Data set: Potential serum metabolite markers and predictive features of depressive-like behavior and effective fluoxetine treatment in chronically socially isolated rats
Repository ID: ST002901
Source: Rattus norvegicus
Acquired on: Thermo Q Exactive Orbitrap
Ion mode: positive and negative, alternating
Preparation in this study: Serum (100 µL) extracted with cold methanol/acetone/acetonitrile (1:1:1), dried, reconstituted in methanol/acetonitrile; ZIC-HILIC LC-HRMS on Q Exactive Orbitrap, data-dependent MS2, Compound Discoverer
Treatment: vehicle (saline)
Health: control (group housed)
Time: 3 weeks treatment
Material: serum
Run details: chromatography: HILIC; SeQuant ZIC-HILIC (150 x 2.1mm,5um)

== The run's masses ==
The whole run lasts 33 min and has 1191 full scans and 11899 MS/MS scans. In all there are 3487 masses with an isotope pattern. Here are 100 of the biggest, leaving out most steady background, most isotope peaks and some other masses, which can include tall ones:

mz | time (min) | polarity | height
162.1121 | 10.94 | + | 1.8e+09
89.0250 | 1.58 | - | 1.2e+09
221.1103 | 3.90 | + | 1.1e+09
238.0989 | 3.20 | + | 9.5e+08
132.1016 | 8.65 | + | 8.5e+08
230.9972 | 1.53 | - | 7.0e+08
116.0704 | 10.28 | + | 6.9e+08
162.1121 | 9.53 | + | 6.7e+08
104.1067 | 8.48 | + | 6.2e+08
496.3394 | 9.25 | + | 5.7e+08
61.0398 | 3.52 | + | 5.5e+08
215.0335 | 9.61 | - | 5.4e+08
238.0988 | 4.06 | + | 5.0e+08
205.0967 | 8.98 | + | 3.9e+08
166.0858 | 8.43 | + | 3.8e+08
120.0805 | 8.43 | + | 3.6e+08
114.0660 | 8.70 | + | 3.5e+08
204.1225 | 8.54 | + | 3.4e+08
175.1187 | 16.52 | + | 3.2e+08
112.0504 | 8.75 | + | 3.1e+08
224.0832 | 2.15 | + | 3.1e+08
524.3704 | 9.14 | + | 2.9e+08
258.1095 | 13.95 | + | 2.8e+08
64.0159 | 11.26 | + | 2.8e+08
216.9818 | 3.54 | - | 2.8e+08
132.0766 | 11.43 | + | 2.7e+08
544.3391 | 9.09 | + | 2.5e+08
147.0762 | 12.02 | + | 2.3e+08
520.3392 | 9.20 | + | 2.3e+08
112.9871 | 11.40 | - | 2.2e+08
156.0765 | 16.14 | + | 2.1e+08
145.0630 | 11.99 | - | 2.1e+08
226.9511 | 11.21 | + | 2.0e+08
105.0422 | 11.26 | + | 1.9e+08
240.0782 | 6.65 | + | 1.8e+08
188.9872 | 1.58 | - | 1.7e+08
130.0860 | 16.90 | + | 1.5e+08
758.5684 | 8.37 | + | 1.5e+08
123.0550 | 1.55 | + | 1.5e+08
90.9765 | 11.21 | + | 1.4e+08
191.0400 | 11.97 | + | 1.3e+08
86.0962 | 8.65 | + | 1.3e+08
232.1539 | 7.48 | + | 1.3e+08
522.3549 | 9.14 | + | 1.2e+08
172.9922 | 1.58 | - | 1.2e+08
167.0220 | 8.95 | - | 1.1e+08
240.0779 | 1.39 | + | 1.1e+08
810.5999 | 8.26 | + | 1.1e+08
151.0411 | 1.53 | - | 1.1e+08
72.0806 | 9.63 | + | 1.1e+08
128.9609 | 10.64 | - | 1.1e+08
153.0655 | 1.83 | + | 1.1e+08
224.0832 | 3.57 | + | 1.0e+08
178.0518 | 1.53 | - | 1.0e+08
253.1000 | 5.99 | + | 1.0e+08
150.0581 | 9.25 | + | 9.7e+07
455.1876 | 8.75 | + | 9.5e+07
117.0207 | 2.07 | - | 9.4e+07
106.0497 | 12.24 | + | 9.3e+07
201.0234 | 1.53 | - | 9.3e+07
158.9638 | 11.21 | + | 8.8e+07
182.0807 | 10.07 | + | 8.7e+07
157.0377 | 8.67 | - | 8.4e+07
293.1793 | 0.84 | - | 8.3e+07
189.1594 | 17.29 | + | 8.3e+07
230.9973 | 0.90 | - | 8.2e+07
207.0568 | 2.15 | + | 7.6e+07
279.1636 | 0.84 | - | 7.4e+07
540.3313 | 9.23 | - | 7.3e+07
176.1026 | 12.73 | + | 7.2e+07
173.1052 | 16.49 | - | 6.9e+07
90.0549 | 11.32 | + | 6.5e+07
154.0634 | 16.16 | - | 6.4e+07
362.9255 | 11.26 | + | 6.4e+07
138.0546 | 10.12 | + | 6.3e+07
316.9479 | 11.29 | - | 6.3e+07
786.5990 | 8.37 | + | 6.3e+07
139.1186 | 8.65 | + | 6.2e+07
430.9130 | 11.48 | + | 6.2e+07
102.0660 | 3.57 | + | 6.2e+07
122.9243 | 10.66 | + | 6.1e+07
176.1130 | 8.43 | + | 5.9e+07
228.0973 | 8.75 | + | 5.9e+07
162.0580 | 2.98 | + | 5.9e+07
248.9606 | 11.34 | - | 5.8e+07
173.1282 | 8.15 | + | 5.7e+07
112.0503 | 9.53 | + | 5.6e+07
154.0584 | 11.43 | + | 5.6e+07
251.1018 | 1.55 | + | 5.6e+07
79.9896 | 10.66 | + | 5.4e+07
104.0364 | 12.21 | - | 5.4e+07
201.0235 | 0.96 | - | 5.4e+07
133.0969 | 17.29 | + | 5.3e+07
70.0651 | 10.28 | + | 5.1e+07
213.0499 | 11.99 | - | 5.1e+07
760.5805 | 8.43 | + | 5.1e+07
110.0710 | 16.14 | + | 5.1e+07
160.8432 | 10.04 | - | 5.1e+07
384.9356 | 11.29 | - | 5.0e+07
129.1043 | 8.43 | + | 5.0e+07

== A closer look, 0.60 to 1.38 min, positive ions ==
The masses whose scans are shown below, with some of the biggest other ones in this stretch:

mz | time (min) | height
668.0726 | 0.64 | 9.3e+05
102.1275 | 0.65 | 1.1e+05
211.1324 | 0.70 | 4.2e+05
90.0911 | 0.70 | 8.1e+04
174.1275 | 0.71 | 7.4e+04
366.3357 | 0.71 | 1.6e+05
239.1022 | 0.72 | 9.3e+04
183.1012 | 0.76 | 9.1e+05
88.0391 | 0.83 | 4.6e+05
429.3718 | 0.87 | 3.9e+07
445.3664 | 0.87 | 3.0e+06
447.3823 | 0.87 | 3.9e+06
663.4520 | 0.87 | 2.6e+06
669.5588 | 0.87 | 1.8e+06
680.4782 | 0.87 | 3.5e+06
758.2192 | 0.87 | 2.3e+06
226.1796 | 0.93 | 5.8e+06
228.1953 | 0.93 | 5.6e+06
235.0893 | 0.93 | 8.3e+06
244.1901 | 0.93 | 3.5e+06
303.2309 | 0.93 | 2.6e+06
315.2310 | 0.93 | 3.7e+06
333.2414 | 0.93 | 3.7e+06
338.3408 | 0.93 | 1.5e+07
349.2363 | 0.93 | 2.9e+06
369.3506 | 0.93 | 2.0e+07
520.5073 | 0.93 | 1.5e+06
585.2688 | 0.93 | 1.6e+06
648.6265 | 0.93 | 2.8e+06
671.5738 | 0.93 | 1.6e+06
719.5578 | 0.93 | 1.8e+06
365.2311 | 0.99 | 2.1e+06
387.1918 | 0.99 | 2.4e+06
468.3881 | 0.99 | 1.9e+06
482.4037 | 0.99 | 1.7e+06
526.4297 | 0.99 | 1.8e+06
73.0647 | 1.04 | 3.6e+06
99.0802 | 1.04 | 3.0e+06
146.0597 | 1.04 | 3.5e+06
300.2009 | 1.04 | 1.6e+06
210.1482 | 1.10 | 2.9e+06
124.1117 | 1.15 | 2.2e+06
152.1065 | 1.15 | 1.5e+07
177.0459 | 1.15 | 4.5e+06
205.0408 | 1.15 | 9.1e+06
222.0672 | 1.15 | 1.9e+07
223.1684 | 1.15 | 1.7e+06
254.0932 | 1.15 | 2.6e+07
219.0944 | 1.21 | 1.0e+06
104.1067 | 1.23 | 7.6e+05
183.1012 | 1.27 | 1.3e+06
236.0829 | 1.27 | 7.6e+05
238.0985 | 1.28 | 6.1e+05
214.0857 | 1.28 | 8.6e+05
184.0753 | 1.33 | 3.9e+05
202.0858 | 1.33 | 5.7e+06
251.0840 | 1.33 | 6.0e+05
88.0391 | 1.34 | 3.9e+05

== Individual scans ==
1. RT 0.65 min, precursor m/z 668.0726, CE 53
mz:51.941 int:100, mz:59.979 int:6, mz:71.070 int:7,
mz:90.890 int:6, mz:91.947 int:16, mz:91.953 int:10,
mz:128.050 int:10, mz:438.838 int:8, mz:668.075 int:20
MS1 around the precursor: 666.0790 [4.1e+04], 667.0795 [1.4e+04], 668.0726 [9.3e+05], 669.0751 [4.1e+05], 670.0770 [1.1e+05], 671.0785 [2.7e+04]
Likely inorganic or metal-containing ion.

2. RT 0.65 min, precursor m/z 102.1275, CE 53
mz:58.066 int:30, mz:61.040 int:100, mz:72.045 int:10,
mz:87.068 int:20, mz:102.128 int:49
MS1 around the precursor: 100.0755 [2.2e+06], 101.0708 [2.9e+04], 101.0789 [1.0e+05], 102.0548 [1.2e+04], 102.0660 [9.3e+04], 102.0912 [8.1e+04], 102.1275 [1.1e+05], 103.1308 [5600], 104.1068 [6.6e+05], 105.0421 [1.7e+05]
Ion C6H16N+, likely [M+H]+ of C6H15N; structure open. Much of the strong signal is not assigned to this ion. The spectrum may be mixed.

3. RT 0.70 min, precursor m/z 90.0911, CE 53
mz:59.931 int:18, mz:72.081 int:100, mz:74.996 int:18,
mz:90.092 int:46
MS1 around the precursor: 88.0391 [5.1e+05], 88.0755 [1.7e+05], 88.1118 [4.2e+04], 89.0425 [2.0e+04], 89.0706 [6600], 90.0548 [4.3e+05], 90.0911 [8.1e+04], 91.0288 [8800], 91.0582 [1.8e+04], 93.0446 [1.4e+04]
Ion C4H12NO+, likely [M+H]+ of C4H11NO; structure open. The spectrum may be mixed.
Peak formulas, by exact mass:
- 72.081 C4H10N+
- 90.092 C4H12NO+ (precursor)
Chance of each structure for C4H11NO [M+H]+:
- Dimethylethanolamine, CN(C)CCO 41%
- 2-(ethylamino)ethanol, CCNCCO 12%
- propan-2-yloxymethanamine, CC(C)OCN 4%
- none of these 43%

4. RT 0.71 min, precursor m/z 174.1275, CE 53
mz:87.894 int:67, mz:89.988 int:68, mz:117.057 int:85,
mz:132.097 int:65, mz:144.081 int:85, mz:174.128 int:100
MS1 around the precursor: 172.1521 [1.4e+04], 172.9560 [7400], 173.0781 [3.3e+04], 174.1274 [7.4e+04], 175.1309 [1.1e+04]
Ion C12H16N+, likely [M+H]+ of C12H15N; structure open.

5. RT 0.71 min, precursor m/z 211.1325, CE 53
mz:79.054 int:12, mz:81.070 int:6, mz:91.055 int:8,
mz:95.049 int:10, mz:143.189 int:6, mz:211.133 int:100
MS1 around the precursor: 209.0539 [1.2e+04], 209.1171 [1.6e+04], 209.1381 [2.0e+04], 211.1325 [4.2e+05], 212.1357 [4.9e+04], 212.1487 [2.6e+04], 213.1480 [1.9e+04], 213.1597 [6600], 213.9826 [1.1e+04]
Ion C12H19O3+, likely [M+H]+ of C12H18O3; structure open.
Peak formulas, by exact mass:
- 79.054 C6H7+
- 81.070 C6H9+
- 91.055 C7H7+
- 95.049 C6H7O+
- 211.133 C12H19O3+ (precursor)
Chance of each structure for C12H18O3 [M+H]+:
- Jasmonic acid, CCC=CCC1C(=O)CCC1CC(=O)O 27%
- none of these 73%

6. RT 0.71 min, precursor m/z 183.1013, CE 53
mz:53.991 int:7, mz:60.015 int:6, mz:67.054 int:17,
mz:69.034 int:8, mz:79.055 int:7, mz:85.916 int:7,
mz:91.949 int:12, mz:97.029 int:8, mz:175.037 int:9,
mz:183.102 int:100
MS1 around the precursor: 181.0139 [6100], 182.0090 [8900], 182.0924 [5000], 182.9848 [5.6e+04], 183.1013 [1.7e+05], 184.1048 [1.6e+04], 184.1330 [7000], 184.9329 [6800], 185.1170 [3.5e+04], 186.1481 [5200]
Composition C10H15O3+; not identified further.

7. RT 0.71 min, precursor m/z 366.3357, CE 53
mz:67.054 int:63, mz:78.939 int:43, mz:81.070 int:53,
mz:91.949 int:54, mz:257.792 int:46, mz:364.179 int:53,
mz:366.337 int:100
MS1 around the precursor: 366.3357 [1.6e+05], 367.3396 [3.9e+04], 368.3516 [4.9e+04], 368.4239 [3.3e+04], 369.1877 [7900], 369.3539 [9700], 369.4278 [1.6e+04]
Tentative composition C23H44NO2+.

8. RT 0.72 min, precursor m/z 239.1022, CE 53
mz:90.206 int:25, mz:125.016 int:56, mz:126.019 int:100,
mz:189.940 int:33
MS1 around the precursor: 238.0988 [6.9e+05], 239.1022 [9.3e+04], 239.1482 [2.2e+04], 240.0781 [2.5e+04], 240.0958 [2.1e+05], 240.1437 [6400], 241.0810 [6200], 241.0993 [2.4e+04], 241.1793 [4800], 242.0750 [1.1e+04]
Composition C13H17ClNO+; not identified further. The selected precursor is its M+1 isotope peak.

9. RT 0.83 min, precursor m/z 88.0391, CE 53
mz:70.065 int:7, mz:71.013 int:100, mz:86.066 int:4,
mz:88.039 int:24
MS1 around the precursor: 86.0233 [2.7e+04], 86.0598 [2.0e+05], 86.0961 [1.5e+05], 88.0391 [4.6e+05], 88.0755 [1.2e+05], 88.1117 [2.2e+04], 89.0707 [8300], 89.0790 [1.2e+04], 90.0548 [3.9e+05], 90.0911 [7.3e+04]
Composition C3H6NO2+; not identified further.
Peak formulas, by exact mass:
- 71.013 C3H3O2+
- 88.039 C3H6NO2+ (precursor)

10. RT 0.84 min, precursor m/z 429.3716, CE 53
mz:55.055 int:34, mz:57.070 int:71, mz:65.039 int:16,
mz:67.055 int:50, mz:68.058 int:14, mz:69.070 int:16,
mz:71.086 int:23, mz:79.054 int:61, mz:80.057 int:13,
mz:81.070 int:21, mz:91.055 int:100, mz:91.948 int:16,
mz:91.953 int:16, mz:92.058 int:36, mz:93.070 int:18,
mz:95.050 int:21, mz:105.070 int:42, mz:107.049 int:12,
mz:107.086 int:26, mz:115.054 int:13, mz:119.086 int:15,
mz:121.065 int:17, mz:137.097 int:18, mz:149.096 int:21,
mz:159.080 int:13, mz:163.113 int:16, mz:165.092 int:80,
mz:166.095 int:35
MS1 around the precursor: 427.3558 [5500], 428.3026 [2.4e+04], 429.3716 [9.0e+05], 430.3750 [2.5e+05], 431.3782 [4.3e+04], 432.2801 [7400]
Composition C29H49O2+; not identified further.
Peak formulas, by exact mass:
- 55.055 C4H7+
- 57.070 C4H9+
- 65.039 C5H5+
- 67.055 C5H7+
- 69.070 C5H9+
- 71.086 C5H11+
- 79.054 C6H7+
- 81.070 C6H9+
- 91.055 C7H7+
- 93.070 C7H9+
- 95.050 C6H7O+
- 105.070 C8H9+
- 107.049 C7H7O+
- 107.086 C8H11+
- 115.054 C9H7+
- 119.086 C9H11+
- 121.065 C8H9O+
- 137.097 C9H13O+
- 149.096 C10H13O+
- 159.080 C11H11O+
- 163.113 C11H15O+
- 165.092 C10H13O2+
Chance of each structure for C29H48O2 [M+H]+:
- Cc1c(C)c2c(c(C)c1O)C=CC(C)(CCCC(C)CCCC(C)CCCC(C)C)O2 36%
- CC(=CCC1=C(C)C(=O)C(C)=C(C)C1=O)CCCC(C)CCCC(C)CCCC(C)C 10%
- none of these 54%

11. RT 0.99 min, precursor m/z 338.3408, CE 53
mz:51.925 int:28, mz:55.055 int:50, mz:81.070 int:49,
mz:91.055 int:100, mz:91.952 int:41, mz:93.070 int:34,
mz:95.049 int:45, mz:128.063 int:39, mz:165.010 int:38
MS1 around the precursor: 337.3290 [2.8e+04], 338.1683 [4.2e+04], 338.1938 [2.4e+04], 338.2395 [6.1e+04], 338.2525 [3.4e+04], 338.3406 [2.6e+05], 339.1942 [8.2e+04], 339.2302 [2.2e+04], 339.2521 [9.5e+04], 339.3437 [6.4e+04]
Tentative composition C22H44NO+.
Peak formulas, by exact mass:
- 55.055 C4H7+
- 81.070 C6H9+
- 91.055 C7H7+
- 93.070 C7H9+
- 95.049 C6H7O+

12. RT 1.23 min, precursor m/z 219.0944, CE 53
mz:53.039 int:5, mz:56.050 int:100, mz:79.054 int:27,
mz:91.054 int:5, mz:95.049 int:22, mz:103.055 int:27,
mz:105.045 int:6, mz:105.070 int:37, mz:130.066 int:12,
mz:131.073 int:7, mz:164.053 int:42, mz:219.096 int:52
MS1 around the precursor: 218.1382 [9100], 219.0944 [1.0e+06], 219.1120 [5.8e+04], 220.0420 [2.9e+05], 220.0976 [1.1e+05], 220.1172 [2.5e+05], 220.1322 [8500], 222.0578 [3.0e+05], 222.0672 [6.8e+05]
Ion C12H15N2S+, likely [M+H]+ of C12H14N2S; structure open. Likely class: Benzene and substituted derivatives.
Peak formulas, by exact mass:
- 53.039 C4H5+
- 56.050 C3H6N+
- 79.054 C6H7+
- 91.054 C7H7+
- 103.055 C8H7+
- 105.045 C6H5N2+
- 105.070 C8H9+
- 130.066 C9H8N+
- 164.053 C9H10NS+
- 219.096 C12H15N2S+ (precursor)
Chance of each structure for C12H14N2S [M+H]+:
- C#CCNC(=S)Nc1c(C)cccc1C (in silico) 13%
- none of these 87%

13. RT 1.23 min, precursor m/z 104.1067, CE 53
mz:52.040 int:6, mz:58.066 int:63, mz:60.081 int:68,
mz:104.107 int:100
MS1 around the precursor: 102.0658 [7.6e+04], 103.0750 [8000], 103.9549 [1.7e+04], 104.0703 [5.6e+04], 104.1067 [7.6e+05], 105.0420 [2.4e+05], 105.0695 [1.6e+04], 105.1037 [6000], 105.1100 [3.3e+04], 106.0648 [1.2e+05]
Composition C5H14NO+; not identified further. Likely class: Organonitrogen compounds.
Peak formulas, by exact mass:
- 58.066 C3H8N+
- 60.081 C3H10N+
- 104.107 C5H14NO+ (precursor)

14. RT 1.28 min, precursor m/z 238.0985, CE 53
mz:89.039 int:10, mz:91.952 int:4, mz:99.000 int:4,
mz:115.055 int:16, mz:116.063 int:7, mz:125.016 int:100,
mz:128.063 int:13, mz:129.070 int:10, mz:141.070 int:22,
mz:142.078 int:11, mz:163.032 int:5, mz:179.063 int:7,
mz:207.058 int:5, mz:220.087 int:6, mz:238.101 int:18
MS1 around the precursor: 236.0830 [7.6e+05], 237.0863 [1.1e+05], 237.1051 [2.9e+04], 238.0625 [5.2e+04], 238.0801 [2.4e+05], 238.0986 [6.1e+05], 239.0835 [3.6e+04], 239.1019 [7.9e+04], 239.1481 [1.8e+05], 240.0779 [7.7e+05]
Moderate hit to Ketamine, CNC1(c2ccccc2Cl)CCCCC1=O; C13H16ClNO as [M+H]+. The formula is firmer than the structure. (Benzene and substituted derivatives).
Peak formulas, by exact mass:
- 89.039 C7H5+
- 99.000 C5H4Cl+
- 115.055 C9H7+
- 125.016 C7H6Cl+
- 128.063 C10H8+•
- 129.070 C10H9+
- 141.070 C11H9+
- 142.078 C11H10+•
- 163.032 C10H8Cl+
- 238.101 C13H17ClNO+ (precursor)

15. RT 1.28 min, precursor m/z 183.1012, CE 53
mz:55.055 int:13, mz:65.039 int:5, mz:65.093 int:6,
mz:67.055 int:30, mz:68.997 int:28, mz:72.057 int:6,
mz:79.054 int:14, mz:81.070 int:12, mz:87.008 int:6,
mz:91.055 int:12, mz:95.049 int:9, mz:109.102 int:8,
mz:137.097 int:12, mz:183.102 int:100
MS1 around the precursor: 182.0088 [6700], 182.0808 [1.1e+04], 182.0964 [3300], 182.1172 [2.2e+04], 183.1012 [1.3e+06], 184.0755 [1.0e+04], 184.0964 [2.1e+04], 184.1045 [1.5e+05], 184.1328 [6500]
Composition C10H15O3+; not identified further. Likely class: Pyrans.
Peak formulas, by exact mass:
- 55.055 C4H7+
- 65.039 C5H5+
- 67.055 C5H7+
- 68.997 C3HO2+
- 79.054 C6H7+
- 81.070 C6H9+
- 87.008 C3H3O3+
- 91.055 C7H7+
- 95.049 C6H7O+
- 109.102 C8H13+
- 137.097 C9H13O+
- 183.102 C10H15O3+ (precursor)

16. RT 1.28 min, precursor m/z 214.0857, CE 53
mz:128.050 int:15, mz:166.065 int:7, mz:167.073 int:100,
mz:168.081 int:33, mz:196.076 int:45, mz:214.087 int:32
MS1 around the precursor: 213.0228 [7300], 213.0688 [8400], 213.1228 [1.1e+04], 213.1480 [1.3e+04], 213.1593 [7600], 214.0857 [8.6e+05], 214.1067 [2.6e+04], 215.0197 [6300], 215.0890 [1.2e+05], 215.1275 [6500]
Ion C13H12NO2+, likely [M+H]+ of C13H11NO2; structure open.
Peak formulas, by exact mass:
- 128.050 C9H6N+
- 166.065 C12H8N+
- 167.073 C12H9N+•
- 168.081 C12H10N+
- 196.076 C13H10NO+
- 214.087 C13H12NO2+ (precursor)
Chance of each structure for C13H11NO2 [M+H]+:
- 1-quinolin-2-ylcyclopropane-1-carboxylic acid, O=C(O)C1(c2ccc3ccccc3n2)CC1 10%
- N-phenylanthranilic acid, O=C(O)c1ccccc1Nc1ccccc1 8%
- none of these 82%

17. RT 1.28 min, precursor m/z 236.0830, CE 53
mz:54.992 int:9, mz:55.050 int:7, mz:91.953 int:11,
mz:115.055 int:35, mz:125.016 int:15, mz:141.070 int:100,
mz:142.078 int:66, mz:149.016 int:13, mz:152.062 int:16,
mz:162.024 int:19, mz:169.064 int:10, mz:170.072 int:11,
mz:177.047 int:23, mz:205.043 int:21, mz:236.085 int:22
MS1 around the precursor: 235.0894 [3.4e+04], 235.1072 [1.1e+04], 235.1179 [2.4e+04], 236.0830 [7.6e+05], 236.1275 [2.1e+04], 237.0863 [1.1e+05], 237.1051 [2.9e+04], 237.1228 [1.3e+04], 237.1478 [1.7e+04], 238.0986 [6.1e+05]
Composition C13H15ClNO+; not identified further. Likely class: Benzene and substituted derivatives.
Peak formulas, by exact mass:
- 115.055 C9H7+
- 125.016 C7H6Cl+
- 141.070 C11H9+
- 142.078 C11H10+•
- 149.016 C9H6Cl+
- 152.062 C12H8+•
- 162.024 C10H7Cl+•
- 170.072 C12H10O+•
- 177.047 C11H10Cl+
- 205.043 C12H10ClO+
- 236.085 C13H15ClNO+ (precursor)

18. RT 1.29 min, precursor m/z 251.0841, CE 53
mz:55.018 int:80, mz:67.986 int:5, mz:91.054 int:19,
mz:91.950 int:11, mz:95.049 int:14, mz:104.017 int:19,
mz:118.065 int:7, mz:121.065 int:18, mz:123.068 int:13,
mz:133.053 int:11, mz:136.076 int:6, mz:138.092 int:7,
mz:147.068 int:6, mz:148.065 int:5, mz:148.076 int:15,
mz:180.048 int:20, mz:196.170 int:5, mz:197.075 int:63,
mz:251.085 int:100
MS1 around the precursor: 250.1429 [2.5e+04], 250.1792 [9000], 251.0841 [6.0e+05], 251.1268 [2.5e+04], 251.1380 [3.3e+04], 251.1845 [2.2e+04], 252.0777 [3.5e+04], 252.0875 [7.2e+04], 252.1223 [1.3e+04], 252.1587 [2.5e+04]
Ion C12H15N2O2S+, likely [M+H]+ of C12H14N2O2S; structure open.
Peak formulas, by exact mass:
- 55.018 C3H3O+
- 91.054 C7H7+
- 95.049 C6H7O+
- 104.017 C3H6NOS+
- 118.065 C8H8N+
- 121.065 C8H9O+
- 123.068 C7H9NO+•
- 133.053 C8H7NO+•
- 136.076 C8H10NO+
- 138.092 C8H12NO+
- 148.076 C9H10NO+
- 180.048 C9H10NOS+
- 197.075 C9H13N2OS+
- 251.085 C12H15N2O2S+ (precursor)
Chance of each structure for C12H14N2O2S [M+H]+:
- Cc1cc(O)cc(C)c1N=C1NC(=O)CCS1 (in silico) 8%
- Cc1ccc(O)c(C)c1NC1=NC(=O)CCS1 (in silico) 5%
- none of these 87%

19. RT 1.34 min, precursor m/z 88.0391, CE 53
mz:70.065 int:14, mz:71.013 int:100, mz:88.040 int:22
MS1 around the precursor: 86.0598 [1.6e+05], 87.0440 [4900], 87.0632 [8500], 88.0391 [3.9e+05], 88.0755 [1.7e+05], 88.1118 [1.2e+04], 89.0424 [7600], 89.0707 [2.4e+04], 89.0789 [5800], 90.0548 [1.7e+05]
Composition C3H6NO2+; not identified further.
Peak formulas, by exact mass:
- 71.013 C3H3O2+
- 88.040 C3H6NO2+ (precursor)

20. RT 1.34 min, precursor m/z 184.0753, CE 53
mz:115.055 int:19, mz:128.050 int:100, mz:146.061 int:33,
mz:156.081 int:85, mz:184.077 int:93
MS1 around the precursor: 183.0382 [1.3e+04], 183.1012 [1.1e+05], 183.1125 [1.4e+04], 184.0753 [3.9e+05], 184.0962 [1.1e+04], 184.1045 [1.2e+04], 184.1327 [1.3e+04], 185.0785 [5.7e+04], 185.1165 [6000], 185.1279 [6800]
Composition C12H10NO+; not identified further.
Peak formulas, by exact mass:
- 115.055 C9H7+
- 128.050 C9H6N+
- 146.061 C9H8NO+
- 156.081 C11H10N+
- 184.077 C12H10NO+ (precursor)

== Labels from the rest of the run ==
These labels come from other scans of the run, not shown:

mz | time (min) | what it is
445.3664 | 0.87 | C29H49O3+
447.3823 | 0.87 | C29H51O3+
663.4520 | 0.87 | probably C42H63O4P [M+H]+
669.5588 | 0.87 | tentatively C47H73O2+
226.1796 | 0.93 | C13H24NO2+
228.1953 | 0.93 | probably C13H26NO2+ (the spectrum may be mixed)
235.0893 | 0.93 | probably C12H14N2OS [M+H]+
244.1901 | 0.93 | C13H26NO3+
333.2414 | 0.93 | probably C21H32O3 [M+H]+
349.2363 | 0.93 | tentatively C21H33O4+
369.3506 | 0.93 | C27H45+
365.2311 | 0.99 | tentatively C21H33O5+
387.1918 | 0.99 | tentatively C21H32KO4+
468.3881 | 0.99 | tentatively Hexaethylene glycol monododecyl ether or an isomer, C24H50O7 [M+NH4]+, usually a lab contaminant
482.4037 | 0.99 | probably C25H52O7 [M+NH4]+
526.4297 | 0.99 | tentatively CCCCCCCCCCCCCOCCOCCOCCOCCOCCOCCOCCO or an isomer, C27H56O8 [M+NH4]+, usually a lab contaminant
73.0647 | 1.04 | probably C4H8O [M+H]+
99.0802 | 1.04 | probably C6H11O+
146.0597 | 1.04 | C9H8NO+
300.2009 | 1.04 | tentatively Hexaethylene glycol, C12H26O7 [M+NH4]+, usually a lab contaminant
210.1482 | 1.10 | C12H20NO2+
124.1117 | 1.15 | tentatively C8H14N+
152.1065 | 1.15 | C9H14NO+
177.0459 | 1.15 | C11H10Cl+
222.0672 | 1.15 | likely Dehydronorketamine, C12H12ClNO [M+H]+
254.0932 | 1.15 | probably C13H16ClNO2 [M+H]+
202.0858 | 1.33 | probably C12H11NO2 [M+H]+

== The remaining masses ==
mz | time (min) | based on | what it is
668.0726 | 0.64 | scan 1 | probably an inorganic or metal-containing ion
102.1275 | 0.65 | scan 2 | probably C6H15N [M+H]+ (the spectrum may be mixed)
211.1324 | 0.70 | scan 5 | probably C12H18O3 [M+H]+
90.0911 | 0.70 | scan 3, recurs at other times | probably C4H11NO [M+H]+ (the spectrum may be mixed) (perhaps background, or a peak's tail)
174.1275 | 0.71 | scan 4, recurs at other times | probably C12H15N [M+H]+ (perhaps background, or a peak's tail)
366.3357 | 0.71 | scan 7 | tentatively C23H44NO2+
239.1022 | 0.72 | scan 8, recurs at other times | perhaps an isotope peak of C13H17ClNO+ (perhaps background, or a peak's tail)
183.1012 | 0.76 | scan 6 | probably C10H15O3+
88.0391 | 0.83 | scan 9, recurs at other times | C3H6NO2+ (perhaps background, or a peak's tail)
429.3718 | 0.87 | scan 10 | C29H49O2+
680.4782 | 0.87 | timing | probably [M+NH4]+ of the molecule that gives 663.4520 (C42H63O4P)
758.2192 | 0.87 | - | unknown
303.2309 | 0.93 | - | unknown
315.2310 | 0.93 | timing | probably [M+H-H2O]+ of the molecule that gives 333.2414 (C21H32O3)
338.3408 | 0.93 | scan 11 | tentatively C22H44NO+
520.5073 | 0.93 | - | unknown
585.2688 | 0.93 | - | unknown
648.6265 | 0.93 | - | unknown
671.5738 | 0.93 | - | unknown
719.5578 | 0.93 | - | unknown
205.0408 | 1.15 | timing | probably [M+H-NH3]+ of the molecule that gives 222.0672 (likely Dehydronorketamine)
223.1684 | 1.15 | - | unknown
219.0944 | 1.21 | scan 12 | probably C12H14N2S [M+H]+
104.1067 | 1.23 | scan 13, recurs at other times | C5H14NO+ (perhaps background, or a peak's tail)
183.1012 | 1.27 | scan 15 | C10H15O3+
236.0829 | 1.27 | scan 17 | C13H15ClNO+
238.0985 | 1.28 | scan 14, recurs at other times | tentatively Ketamine or an isomer, C13H16ClNO [M+H]+ (perhaps background, or a peak's tail)
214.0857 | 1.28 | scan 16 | probably C13H11NO2 [M+H]+
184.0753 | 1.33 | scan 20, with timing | probably [M+H-H2O]+ of the molecule that gives 202.0858 (C12H11NO2)
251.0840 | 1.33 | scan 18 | probably C12H14N2O2S [M+H]+
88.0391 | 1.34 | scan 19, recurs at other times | C3H6NO2+ (perhaps background, or a peak's tail)

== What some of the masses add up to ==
- At 0.87 min, 2 masses probably come from one molecule, C42H63O4P: 663.4520 [M+H]+ and 680.4782 [M+NH4]+.
- At 0.93 min, 2 masses probably come from one molecule, C21H32O3: 333.2414 [M+H]+ and 315.2310 [M+H-H2O]+.
- At 1.15 min, 2 masses probably come from one molecule, likely Dehydronorketamine (C12H12ClNO): 222.0672 [M+H]+ and 205.0408 [M+H-NH3]+.
- At 1.33 min, 2 masses probably come from one molecule, C12H11NO2: 202.0858 [M+H]+ and 184.0753 [M+H-H2O]+.